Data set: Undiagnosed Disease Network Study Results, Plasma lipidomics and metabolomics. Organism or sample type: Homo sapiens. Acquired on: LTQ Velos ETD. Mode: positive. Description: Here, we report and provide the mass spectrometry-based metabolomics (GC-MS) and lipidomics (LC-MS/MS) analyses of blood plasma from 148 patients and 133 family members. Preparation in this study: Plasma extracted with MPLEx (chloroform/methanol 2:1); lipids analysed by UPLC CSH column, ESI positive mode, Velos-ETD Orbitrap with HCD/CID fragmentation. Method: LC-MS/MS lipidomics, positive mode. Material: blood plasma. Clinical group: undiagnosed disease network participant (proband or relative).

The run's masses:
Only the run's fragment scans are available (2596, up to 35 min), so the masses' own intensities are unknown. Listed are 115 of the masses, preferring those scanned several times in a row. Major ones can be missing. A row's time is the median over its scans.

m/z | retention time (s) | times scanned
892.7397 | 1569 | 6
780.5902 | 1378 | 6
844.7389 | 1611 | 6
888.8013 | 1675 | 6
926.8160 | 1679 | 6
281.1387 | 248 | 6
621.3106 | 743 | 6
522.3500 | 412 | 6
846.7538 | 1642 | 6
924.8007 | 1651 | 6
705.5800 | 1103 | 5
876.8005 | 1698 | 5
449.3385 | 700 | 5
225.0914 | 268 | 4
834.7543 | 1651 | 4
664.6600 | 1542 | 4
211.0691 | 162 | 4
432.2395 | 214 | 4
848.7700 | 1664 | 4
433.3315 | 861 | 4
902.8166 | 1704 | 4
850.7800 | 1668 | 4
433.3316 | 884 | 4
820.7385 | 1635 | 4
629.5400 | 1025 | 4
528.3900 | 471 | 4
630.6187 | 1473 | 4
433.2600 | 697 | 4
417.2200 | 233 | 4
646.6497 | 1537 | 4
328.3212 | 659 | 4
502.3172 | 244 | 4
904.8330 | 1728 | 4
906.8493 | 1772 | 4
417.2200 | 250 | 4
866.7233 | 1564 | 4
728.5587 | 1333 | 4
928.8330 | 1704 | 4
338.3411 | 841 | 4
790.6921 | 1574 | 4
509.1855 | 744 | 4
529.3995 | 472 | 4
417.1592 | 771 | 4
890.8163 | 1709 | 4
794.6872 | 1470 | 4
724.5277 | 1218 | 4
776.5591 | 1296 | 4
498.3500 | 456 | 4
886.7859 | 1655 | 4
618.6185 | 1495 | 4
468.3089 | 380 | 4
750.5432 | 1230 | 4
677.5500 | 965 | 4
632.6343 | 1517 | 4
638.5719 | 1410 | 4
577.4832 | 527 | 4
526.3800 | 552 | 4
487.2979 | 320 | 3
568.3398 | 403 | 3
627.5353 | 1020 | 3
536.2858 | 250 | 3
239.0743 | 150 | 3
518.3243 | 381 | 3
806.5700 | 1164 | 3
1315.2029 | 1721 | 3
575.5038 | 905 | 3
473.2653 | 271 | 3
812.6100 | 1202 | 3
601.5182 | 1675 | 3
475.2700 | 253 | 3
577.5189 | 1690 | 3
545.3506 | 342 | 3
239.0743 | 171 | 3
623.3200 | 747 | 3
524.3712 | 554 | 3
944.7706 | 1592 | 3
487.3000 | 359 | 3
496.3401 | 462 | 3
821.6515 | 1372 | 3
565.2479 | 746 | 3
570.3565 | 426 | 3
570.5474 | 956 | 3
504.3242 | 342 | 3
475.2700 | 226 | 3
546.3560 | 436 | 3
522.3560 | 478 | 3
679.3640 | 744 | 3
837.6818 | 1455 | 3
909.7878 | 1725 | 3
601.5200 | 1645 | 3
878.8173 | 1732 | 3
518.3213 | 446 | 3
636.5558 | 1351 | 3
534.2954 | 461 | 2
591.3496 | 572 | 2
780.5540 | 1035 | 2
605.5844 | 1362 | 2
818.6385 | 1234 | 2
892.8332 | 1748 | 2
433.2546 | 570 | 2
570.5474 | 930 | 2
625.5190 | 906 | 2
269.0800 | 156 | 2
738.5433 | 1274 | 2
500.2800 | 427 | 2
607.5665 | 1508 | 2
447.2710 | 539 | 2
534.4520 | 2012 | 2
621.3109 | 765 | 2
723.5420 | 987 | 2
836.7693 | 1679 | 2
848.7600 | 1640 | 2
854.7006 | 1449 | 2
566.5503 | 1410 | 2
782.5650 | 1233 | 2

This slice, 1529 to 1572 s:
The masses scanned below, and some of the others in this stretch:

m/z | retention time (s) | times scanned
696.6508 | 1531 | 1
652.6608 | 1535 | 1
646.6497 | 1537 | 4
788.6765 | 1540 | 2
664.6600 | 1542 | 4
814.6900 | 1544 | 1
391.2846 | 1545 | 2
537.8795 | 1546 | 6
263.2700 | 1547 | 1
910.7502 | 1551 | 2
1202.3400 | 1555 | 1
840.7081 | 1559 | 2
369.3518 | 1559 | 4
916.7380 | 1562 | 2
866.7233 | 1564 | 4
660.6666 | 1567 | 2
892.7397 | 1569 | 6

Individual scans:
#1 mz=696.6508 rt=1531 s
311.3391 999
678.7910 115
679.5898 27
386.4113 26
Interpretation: Tentative composition C43H86NO5+. Some main peaks are unassigned, so the spectrum may be mixed.

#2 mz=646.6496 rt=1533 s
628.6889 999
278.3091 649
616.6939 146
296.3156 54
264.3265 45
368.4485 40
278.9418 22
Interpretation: Composition C43H84NO2+; not identified further. A better scan would help confirm this. Some main peaks are unassigned, so the spectrum may be mixed.

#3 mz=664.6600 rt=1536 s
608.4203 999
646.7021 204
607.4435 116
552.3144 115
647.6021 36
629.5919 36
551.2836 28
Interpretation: Tentative composition C43H86NO3+. Some main peaks are unassigned, so the spectrum may be mixed.

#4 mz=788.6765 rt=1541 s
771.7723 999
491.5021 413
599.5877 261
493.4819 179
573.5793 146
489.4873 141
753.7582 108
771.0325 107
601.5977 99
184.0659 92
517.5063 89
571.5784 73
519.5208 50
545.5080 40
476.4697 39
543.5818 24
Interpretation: Tentative composition C49H90NO6+. A better scan would help confirm this.

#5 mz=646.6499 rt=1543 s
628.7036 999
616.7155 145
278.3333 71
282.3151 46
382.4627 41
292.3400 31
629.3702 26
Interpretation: Composition C43H84NO2+; not identified further. A better scan would help confirm this. Some main peaks are unassigned, so the spectrum may be mixed.

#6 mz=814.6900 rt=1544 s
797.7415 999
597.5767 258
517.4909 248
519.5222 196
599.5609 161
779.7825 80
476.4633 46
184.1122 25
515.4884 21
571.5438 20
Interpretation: Tentative composition C51H92NO6+. A better scan would help confirm this. Some main peaks are unassigned, so the spectrum may be mixed.

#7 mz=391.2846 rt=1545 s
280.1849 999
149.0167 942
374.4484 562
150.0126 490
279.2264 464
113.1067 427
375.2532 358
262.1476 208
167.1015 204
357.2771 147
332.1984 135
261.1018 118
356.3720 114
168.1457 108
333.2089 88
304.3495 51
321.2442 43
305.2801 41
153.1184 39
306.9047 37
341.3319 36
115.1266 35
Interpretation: Composition C24H39O4+; not identified further. A better scan would help confirm this. Some main peaks are unassigned, so the spectrum may be mixed.

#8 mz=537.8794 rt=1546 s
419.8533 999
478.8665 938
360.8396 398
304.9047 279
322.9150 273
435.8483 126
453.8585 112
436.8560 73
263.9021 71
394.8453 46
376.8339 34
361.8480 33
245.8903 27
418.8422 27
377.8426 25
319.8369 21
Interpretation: Reads as inorganic or metal-containing ion.

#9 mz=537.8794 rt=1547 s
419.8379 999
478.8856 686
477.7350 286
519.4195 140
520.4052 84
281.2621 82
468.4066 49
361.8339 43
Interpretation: Reads as inorganic or metal-containing ion.

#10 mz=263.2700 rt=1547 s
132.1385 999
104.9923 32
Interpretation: Tentative composition C14H35N2O2+.
Peak assignments:
  132.1385 C7H18NO+

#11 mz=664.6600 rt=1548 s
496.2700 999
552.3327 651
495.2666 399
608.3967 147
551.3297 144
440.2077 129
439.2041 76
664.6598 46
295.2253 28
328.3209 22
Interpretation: Tentative composition C43H86NO3+. Some main peaks are unassigned, so the spectrum may be mixed.

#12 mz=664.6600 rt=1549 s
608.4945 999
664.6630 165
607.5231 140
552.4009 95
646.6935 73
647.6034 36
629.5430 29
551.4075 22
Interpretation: Tentative composition C43H86NO3+. A better scan would help confirm this. Some main peaks are unassigned, so the spectrum may be mixed.

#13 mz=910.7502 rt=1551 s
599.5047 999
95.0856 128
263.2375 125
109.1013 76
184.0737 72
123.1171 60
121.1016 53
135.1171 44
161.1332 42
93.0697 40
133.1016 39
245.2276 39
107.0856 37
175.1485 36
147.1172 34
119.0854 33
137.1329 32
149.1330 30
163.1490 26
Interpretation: Tentative composition C57H100NO7+.
Peak assignments:
  93.0697 C7H9+
  95.0856 C7H11+
  109.1013 C8H13+
  121.1016 C9H13+
  123.1171 C9H15+
  135.1171 C10H15+
  161.1332 C12H17+
  263.2375 C18H31O+
  599.5047 C39H67O4+

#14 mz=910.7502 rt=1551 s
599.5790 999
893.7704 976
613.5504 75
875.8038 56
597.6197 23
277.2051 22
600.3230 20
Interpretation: Tentative composition C57H100NO7+.
Peak assignments:
  599.5790 C41H75O2+

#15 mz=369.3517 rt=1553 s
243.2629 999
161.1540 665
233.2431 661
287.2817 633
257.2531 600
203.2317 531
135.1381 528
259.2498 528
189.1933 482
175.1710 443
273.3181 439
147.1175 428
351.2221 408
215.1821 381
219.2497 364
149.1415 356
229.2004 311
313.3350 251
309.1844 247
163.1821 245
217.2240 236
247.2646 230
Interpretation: Composition C27H45+; not identified further. A better scan would help confirm this.

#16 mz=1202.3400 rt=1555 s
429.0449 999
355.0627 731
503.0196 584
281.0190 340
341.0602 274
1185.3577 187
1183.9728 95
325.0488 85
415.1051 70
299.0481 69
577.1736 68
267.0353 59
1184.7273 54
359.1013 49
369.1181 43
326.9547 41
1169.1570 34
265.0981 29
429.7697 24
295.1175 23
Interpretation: Reads as siloxane background ion. A better scan would help confirm this.

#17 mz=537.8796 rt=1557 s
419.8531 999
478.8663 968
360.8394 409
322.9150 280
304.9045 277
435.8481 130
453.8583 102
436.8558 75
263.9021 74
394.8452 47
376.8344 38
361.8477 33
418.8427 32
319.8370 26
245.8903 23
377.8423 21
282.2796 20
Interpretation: Reads as inorganic or metal-containing ion.

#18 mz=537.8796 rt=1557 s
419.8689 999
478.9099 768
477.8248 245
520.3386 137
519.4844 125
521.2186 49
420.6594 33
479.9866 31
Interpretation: Reads as inorganic or metal-containing ion. A better scan would help confirm this.

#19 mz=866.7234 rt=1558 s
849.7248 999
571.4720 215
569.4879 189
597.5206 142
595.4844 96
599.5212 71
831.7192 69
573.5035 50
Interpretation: Composition C55H96NO6+; not identified further. Likely class: Glycerolipids. A better scan would help confirm this.
Peak assignments:
  571.4720 C37H63O4+
  573.5035 C41H65O+
  849.7248 C55H95NO5+•

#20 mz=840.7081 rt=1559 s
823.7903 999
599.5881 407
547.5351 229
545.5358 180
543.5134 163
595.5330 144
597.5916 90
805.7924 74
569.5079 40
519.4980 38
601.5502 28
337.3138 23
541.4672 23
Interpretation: Tentative composition C53H94NO6+. A better scan would help confirm this.

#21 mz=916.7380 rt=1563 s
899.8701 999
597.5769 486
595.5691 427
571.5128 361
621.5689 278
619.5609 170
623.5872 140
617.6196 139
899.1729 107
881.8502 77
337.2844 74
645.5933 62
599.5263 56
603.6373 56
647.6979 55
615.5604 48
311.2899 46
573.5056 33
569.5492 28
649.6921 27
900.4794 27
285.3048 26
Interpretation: Tentative composition C59H98NO6+.

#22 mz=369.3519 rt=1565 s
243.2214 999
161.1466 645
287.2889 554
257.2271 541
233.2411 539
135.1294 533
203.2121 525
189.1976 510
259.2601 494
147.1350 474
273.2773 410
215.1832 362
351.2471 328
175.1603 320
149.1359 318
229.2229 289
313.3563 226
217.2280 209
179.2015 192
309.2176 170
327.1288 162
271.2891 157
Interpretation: Composition C27H45+; not identified further. A better scan would help confirm this. Some main peaks are unassigned, so the spectrum may be mixed.

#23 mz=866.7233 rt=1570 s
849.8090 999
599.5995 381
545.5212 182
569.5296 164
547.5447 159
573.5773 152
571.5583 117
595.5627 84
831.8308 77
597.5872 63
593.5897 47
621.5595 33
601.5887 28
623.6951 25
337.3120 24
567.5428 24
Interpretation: Tentative composition C55H96NO6+.

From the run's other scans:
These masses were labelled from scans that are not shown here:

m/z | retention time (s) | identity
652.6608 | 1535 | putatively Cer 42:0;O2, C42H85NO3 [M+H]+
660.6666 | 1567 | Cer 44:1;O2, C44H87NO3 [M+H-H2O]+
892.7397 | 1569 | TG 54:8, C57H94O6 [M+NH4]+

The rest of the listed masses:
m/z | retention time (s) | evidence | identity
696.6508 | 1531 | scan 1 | tentatively C43H86NO5+ (the spectrum may be mixed)
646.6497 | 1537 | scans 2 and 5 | probably C43H84NO2+ (the spectrum may be mixed)
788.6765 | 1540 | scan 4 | tentatively C49H90NO6+
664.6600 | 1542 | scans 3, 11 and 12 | tentatively C43H86NO3+ (the spectrum may be mixed)
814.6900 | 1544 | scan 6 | tentatively C51H92NO6+ (the spectrum may be mixed)
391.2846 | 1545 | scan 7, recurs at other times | probably C24H39O4+ (the spectrum may be mixed) (perhaps background, or a peak's tail)
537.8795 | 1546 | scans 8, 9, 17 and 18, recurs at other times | probably an inorganic or metal-containing ion (perhaps background, or a peak's tail)
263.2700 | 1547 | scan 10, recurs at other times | tentatively C14H35N2O2+ (perhaps background, or a peak's tail)
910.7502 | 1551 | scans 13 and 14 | tentatively C57H100NO7+
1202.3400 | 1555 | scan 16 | probably a siloxane background ion
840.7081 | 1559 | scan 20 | tentatively C53H94NO6+
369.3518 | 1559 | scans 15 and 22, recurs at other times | probably C27H45+ (perhaps background, or a peak's tail)
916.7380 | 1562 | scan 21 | tentatively C59H98NO6+
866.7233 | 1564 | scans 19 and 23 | probably C55H96NO6+